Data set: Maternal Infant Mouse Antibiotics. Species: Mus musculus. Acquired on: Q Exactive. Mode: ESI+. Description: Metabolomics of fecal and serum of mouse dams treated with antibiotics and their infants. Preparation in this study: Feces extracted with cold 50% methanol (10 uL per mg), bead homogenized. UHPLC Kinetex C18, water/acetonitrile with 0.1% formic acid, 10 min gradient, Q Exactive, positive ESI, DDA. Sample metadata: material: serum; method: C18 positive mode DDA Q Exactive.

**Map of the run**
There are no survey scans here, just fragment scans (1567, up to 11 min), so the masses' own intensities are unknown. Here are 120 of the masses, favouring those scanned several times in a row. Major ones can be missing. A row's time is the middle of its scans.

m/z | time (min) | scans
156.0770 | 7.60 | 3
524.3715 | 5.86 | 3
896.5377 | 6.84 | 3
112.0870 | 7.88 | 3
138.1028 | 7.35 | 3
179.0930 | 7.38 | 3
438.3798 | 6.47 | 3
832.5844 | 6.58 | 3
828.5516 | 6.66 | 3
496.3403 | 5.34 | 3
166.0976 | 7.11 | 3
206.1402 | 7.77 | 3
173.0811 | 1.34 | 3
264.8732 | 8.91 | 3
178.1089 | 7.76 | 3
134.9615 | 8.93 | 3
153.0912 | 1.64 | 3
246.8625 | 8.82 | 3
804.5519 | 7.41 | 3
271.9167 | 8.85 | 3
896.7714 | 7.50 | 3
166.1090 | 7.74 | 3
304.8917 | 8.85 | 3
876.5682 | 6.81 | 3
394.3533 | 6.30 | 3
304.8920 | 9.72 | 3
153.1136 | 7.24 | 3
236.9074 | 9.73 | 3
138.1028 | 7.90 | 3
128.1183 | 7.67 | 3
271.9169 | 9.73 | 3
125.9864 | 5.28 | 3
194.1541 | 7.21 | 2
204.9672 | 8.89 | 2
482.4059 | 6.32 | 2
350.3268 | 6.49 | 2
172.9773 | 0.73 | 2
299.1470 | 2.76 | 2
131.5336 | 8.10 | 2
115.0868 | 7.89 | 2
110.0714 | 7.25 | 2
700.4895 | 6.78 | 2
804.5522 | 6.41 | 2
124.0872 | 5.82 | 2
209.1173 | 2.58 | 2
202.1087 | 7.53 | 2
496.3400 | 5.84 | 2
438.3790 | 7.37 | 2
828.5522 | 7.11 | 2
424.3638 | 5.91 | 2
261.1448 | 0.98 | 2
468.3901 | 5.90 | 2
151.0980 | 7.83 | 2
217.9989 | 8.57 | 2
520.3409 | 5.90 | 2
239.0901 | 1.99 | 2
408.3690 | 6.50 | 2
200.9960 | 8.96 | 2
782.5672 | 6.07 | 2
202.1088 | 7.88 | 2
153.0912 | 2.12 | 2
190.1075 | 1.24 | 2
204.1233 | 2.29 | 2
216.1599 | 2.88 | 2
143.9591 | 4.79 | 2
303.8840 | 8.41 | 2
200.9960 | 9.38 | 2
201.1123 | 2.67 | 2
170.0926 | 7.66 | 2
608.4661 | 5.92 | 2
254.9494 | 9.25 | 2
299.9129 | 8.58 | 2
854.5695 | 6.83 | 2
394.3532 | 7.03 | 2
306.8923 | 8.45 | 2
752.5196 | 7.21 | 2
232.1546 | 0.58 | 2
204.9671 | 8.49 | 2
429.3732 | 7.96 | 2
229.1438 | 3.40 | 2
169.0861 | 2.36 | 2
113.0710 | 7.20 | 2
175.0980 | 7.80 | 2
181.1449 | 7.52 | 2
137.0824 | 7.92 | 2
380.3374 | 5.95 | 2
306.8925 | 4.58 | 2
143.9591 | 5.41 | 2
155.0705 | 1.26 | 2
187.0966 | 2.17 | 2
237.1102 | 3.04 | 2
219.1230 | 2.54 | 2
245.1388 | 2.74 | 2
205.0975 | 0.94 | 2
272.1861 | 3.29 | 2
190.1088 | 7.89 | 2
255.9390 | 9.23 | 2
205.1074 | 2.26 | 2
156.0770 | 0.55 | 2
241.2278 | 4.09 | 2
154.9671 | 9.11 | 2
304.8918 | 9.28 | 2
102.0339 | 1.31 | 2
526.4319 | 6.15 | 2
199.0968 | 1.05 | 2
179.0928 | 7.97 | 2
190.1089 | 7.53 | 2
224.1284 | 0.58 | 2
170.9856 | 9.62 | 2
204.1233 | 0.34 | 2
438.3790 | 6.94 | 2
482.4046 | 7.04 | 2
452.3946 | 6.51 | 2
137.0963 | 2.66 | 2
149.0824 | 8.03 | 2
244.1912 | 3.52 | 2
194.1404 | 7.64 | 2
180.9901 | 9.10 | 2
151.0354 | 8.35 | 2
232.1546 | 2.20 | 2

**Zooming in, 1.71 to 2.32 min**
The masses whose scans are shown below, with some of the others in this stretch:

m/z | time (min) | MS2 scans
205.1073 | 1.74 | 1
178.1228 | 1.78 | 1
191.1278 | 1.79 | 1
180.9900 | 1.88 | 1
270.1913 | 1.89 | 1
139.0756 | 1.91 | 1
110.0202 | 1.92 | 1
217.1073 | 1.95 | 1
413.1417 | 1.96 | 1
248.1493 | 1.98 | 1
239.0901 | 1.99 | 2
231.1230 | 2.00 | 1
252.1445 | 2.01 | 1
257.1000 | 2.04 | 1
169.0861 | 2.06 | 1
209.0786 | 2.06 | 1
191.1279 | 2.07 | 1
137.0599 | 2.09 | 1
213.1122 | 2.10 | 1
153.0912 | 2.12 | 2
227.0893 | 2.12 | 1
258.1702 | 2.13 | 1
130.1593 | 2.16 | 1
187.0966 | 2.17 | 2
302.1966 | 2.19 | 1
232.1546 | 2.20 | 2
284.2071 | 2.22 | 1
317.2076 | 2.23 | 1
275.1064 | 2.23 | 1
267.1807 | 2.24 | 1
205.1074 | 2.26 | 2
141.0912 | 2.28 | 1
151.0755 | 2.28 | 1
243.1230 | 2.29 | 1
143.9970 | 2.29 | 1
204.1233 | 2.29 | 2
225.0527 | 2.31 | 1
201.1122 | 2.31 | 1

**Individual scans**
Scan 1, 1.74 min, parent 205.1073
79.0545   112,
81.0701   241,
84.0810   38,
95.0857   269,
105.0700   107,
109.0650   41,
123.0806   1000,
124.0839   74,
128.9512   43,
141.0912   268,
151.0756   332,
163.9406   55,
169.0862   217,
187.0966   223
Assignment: Likely formula C9H16O5 ([M+H]+, ion C9H17O5+).
Assigned peaks:
79.0545 C6H7+
81.0701 C6H9+
95.0857 C7H11+
105.0700 C8H9+
109.0650 C7H9O+
123.0806 C8H11O+
141.0912 C8H13O2+ loss of CH2O2 + H2O
151.0756 C9H11O2+ loss of 3 H2O
169.0862 C9H13O3+ loss of 2 H2O
187.0966 C9H15O4+ loss of H2O

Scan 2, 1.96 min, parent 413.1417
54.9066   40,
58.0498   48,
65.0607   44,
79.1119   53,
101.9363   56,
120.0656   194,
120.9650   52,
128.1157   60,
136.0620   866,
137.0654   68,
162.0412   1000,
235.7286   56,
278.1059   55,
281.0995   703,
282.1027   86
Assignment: C15H20N6O8, [M+H]+: N6-Threonylcarbamoyladenosine or an isomer (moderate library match). CC(O)C(NC(=O)Nc1ncnc2c1ncn2C1OC(CO)C(O)C1O)C(=O)O. Compound class: Nucleosides, nucleotides, and analogues > Purine nucleosides.
Assigned peaks:
120.0656 C4H10NO3+
136.0620 C5H6N5+
162.0412 C6H4N5O+
281.0995 C10H13N6O4+

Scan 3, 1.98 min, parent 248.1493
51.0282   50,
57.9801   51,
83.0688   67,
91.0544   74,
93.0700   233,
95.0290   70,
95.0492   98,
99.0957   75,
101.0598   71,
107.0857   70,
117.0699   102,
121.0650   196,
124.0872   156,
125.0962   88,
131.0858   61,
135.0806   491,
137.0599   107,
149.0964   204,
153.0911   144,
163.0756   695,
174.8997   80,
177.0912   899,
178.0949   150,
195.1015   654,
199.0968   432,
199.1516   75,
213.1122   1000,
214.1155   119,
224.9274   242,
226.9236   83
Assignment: Likely formula C11H18O5 ([M+NH4]+, ion C11H22NO5+).
Assigned peaks:
91.0544 C7H7+
93.0700 C7H9+
95.0492 C6H7O+
101.0598 C5H9O2+
107.0857 C8H11+
117.0699 C9H9+
121.0650 C8H9O+
125.0962 C8H13O+
131.0858 C10H11+
135.0806 C9H11O+
137.0599 C8H9O2+
149.0964 C10H13O+
153.0911 C9H13O2+
163.0756 C10H11O2+
177.0912 C11H13O2+
195.1015 C11H15O3+ loss of 2 H2O + NH3
199.0968 C10H15O4+
213.1122 C11H17O4+ loss of H2O + NH3

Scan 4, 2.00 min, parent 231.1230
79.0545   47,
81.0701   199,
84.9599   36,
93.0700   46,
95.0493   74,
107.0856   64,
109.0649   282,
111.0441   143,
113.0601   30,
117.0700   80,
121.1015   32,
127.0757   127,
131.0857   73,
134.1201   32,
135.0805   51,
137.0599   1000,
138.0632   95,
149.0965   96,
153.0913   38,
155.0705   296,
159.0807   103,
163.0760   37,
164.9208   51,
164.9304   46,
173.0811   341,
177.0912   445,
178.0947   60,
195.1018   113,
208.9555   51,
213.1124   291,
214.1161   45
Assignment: Likely formula C11H18O5 ([M+H]+, ion C11H19O5+).
Assigned peaks:
79.0545 C6H7+
81.0701 C6H9+
93.0700 C7H9+
95.0493 C6H7O+
107.0856 C8H11+
109.0649 C7H9O+
111.0441 C6H7O2+
117.0700 C9H9+
127.0757 C7H11O2+
131.0857 C10H11+
135.0805 C9H11O+
137.0599 C8H9O2+
149.0965 C10H13O+
155.0705 C8H11O3+ loss of C3H8O2
159.0807 C11H11O+
173.0811 C8H13O4+ loss of C3H6O
177.0912 C11H13O2+ loss of 3 H2O
195.1018 C11H15O3+ loss of 2 H2O
213.1124 C11H17O4+ loss of H2O

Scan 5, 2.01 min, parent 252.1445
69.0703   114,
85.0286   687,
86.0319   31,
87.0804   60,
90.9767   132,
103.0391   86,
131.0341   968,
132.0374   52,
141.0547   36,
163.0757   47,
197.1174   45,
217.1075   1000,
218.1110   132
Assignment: Likely formula C10H18O6 ([M+NH4]+, ion C10H22NO6+).
Assigned peaks:
69.0703 C5H9+
85.0286 C4H5O2+
87.0804 C5H11O+
103.0391 C4H7O3+
131.0341 C5H7O4+
163.0757 C10H11O2+
217.1075 C10H17O5+ loss of H2O + NH3

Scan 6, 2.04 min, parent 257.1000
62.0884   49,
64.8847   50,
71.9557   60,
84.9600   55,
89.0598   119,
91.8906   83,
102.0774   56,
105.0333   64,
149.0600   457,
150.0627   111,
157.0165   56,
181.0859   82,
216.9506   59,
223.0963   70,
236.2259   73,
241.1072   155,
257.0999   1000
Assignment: Comes out with scan 5, and together they fit one molecule, C10H18O6, as [M+NH4]+ there and [M+Na]+ here. That would make the ion C10H18NaO6+.

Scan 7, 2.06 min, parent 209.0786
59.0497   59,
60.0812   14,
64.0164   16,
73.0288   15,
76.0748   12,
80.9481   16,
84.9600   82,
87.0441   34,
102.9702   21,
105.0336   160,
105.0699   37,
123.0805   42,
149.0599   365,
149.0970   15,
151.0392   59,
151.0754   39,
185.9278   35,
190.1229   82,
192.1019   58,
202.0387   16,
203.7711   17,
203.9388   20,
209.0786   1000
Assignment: Likely formula C9H14O4 ([M+Na]+, ion C9H14NaO4+). This ion alone may not settle the call.
Assigned peaks:
59.0497 C3H7O+
73.0288 C3H5O2+
87.0441 C4H7O2+
105.0336 C7H5O+
105.0699 C8H9+
123.0805 C8H11O+ loss of CH3NaO3
149.0599 C9H9O2+
151.0754 C9H11O2+
209.0786 C9H14NaO4+ (precursor)

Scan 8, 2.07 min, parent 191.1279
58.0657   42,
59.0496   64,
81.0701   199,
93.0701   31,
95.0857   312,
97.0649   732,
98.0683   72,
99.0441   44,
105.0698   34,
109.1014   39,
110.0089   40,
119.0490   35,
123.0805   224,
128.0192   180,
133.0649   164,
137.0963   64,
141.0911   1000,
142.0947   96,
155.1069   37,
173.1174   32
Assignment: Likely formula C9H18O4 ([M+H]+, ion C9H19O4+).
Structure candidates for C9H18O4 [M+H]+, most likely first:
2-(methoxymethyl)-4,6-dimethyloxane-3,5-diol, COCC1OC(C)C(O)C(C)C1O 0.04
methyl (6S)-6,8-dihydroxyoctanoate, COC(=O)CCCCC(O)CCO 0.04
2-(methoxymethyl)-5,6-dimethyloxane-3,4-diol, COCC1OC(C)C(C)C(O)C1O 0.04
something else 0.88
Assigned peaks:
59.0496 C3H7O+
81.0701 C6H9+
95.0857 C7H11+
97.0649 C6H9O+
99.0441 C5H7O2+
123.0805 C8H11O+
137.0963 C9H13O+ loss of 3 H2O
141.0911 C8H13O2+

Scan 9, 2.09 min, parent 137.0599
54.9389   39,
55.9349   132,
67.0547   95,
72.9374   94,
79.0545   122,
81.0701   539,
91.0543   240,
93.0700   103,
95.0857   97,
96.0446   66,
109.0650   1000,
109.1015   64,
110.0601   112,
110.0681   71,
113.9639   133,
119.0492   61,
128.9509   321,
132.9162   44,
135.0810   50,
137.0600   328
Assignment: The ion is C8H9O2+.
Assigned peaks:
67.0547 C5H7+ loss of C3H2O2
79.0545 C6H7+ loss of C2H2O2
81.0701 C6H9+ loss of C2O2
91.0543 C7H7+ loss of CH2O2
93.0700 C7H9+ loss of CO2
109.0650 C7H9O+ loss of CO
119.0492 C8H7O+ loss of H2O
137.0600 C8H9O2+ (precursor)

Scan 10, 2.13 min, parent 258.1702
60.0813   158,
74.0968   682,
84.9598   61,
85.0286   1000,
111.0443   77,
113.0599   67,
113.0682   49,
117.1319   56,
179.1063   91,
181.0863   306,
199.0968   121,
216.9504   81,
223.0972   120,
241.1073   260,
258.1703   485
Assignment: Fragments are those of a acylcarnitine. Mass fits CAR 6:1, C13H23NO4, as [M+H]+. Double-bond position and branching are not determined.
Assigned peaks:
60.0813 C3H10N+
74.0968 C4H12N+
85.0286 C4H5O2+
111.0443 C6H7O2+
113.0599 C6H9O2+
179.1063 C11H15O2+
181.0863 C10H13O3+
199.0968 C10H15O4+ loss of C3H9N
258.1703 C13H24NO4+ (precursor)

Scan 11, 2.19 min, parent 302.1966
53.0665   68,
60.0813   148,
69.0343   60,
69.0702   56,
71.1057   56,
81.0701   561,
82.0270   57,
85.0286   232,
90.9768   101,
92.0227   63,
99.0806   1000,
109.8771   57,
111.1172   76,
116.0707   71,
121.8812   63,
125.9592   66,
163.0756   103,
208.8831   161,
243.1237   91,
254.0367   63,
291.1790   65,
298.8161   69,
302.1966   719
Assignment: The ion is C15H28NO5+.
Assigned peaks:
60.0813 C3H10N+
69.0343 C4H5O+
69.0702 C5H9+
81.0701 C6H9+
85.0286 C4H5O2+
99.0806 C6H11O+
111.1172 C8H15+
116.0707 C5H10NO2+
163.0756 C10H11O2+
243.1237 C12H19O5+ loss of C3H9N
302.1966 C15H28NO5+ (precursor)

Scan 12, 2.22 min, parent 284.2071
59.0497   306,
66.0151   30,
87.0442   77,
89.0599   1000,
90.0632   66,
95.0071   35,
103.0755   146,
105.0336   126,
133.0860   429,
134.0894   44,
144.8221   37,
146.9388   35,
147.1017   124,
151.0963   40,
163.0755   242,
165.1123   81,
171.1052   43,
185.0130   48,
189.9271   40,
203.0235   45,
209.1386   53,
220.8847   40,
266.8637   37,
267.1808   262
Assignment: Likely formula C12H26O6 ([M+NH4]+, ion C12H30NO6+). Class: Organooxygen compounds.
Structure candidates for C12H26O6 [M+NH4]+, most likely first:
CC(CO)OCC(C)OCCOCCOCCO (in silico) 0.05
CC(O)COC(C)COCCOCCOCCO (in silico) 0.05
COCCOCCOCCOCCOC(C)CO 0.03
something else 0.87
Assigned peaks:
59.0497 C3H7O+
87.0442 C4H7O2+
89.0599 C4H9O2+
103.0755 C5H11O2+
105.0336 C7H5O+
133.0860 C6H13O3+
147.1017 C7H15O3+
151.0963 C6H15O4+
165.1123 C7H17O4+
209.1386 C9H21O5+ loss of C3H9NO
267.1808 C12H27O6+ loss of NH3

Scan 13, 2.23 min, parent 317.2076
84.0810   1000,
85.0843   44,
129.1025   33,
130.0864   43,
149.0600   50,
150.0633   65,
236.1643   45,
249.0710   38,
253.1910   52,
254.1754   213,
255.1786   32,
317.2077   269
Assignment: Likely formula C15H28N2O5 ([M+H]+, ion C15H29N2O5+). Class: Carboxylic acids and derivatives.
Structure candidates for C15H28N2O5 [M+H]+, most likely first:
9-[[(5S)-5-amino-5-carboxypentyl]amino]-9-oxononanoic acid, NC(CCCCNC(=O)CCCCCCCC(=O)O)C(=O)O 0.34
9-[[(1S)-5-amino-1-carboxypentyl]amino]-9-oxononanoic acid, NCCCCC(NC(=O)CCCCCCCC(=O)O)C(=O)O (in silico) 0.13
something else 0.53
Assigned peaks:
84.0810 C5H10N+
130.0864 C6H12NO2+
149.0600 C9H9O2+
236.1643 C14H22NO2+
253.1910 C14H25N2O2+ loss of CH2O2 + H2O
254.1754 C14H24NO3+ loss of CH5NO2
317.2077 C15H29N2O5+ (precursor)

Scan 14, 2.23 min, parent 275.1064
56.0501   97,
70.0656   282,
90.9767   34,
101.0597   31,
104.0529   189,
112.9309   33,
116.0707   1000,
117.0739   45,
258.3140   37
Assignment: Likely formula C11H18N2O4S ([M+H]+, ion C11H19N2O4S+). Class: Carboxylic acids and derivatives.
Structure candidates for C11H18N2O4S [M+H]+, most likely first:
CSCCC(NC=O)C(=O)N1CCCC1C(=O)O (in silico) 0.23
something else 0.77
Assigned peaks:
56.0501 C3H6N+
70.0656 C4H8N+
104.0529 C4H10NS+
116.0707 C5H10NO2+

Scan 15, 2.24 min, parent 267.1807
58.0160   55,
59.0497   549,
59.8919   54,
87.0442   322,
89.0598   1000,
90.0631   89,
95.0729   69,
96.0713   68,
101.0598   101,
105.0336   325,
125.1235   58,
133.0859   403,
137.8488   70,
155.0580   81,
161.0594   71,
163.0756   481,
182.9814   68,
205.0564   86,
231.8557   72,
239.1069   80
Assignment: Elutes with scan 12, and together they fit one molecule, C12H26O6, as [M+NH4]+ there and [M+H]+ here. That would make the ion C12H27O6+.
Structure candidates for C12H26O6 [M+H]+, most likely first:
CC(O)COCCOCCOCCOCC(C)O 0.07
CC(CO)OCCOCCOCCOC(C)CO 0.05
OCCCOCCOCCOCCOCCCO 0.05
CC(CO)OCC(C)OCCOCCOCCO (in silico) 0.04
CC(O)COC(C)COCCOCCOCCO (in silico) 0.03
something else 0.76
Assigned peaks:
59.0497 C3H7O+
87.0442 C4H7O2+
89.0598 C4H9O2+
101.0598 C5H9O2+
105.0336 C7H5O+
133.0859 C6H13O3+

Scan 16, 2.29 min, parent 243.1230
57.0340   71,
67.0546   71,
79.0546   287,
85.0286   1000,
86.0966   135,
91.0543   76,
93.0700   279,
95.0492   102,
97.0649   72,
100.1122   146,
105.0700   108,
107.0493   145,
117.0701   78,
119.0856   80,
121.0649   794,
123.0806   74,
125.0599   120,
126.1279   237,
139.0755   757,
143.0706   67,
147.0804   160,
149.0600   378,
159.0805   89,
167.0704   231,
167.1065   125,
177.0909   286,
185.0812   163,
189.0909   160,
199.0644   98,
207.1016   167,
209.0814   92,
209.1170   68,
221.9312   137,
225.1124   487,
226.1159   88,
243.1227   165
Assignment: Ion C12H19O5+; neutral C12H18O5, RDBE 4; structure open.
Assigned peaks:
57.0340 C3H5O+
67.0546 C5H7+
79.0546 C6H7+
85.0286 C4H5O2+
91.0543 C7H7+
93.0700 C7H9+
95.0492 C6H7O+
97.0649 C6H9O+
105.0700 C8H9+
107.0493 C7H7O+
117.0701 C9H9+
119.0856 C9H11+
121.0649 C8H9O+
123.0806 C8H11O+
125.0599 C7H9O2+
139.0755 C8H11O2+
143.0706 C7H11O3+
147.0804 C10H11O+
149.0600 C9H9O2+
159.0805 C11H11O+
167.0704 C9H11O3+ loss of C3H8O2
167.1065 C10H15O2+ loss of C2H4O3
177.0909 C11H13O2+
185.0812 C9H13O4+ loss of C3H6O
189.0909 C12H13O2+ loss of 3 H2O
207.1016 C12H15O3+ loss of 2 H2O
209.0814 C11H13O4+
225.1124 C12H17O4+ loss of H2O
243.1227 C12H19O5+ (precursor)

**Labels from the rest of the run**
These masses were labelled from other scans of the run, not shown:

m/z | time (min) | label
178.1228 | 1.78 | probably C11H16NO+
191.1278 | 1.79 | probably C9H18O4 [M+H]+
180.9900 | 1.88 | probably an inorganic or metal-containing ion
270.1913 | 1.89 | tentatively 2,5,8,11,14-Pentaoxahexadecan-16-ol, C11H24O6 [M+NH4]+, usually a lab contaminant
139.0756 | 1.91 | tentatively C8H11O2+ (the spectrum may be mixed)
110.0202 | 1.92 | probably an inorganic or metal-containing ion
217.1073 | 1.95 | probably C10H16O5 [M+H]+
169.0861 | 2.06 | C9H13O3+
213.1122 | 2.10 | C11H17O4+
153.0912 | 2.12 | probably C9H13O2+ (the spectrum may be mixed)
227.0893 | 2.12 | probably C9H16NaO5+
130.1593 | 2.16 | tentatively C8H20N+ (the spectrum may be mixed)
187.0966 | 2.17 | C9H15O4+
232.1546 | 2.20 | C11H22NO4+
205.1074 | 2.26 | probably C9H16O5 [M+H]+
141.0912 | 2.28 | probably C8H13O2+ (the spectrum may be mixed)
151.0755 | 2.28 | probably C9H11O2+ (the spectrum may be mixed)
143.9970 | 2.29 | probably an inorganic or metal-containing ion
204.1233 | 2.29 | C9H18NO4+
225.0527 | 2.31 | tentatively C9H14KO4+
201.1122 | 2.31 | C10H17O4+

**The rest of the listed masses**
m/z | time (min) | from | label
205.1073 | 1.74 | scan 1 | probably C9H16O5 [M+H]+
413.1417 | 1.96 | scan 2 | tentatively N6-Threonylcarbamoyladenosine or an isomer, C15H20N6O8 [M+H]+
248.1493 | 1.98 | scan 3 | probably C11H18O5 [M+NH4]+
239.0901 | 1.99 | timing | probably [M+Na]+ of the molecule that gives 217.1073 (C10H16O5)
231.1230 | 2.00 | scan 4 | probably C11H18O5 [M+H]+
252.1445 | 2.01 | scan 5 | probably C10H18O6 [M+NH4]+
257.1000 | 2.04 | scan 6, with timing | probably [M+Na]+ of the molecule that gives 252.1445 (C10H18O6)
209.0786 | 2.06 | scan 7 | probably C9H14O4 [M+Na]+
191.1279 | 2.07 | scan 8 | probably C9H18O4 [M+H]+
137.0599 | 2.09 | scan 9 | C8H9O2+
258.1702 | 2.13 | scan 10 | CAR 6:1, C13H23NO4 [M+H]+
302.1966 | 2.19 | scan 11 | C15H28NO5+
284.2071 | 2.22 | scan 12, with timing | probably [M+NH4]+ of the molecule that gives 267.1807 (C12H26O6)
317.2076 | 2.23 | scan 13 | probably C15H28N2O5 [M+H]+
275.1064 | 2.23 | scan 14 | probably C11H18N2O4S [M+H]+
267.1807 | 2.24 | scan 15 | probably C12H26O6 [M+H]+
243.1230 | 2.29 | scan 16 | C12H19O5+

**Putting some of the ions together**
- At 1.95 min, 2 masses probably come from one molecule, C10H16O5: 217.1073 [M+H]+ and 239.0901 [M+Na]+.
- At 2.01 min, 2 masses probably come from one molecule, C10H18O6: 252.1445 [M+NH4]+ and 257.1000 [M+Na]+.
- At 2.24 min, 2 masses probably come from one molecule, C12H26O6: 267.1807 [M+H]+ and 284.2071 [M+NH4]+.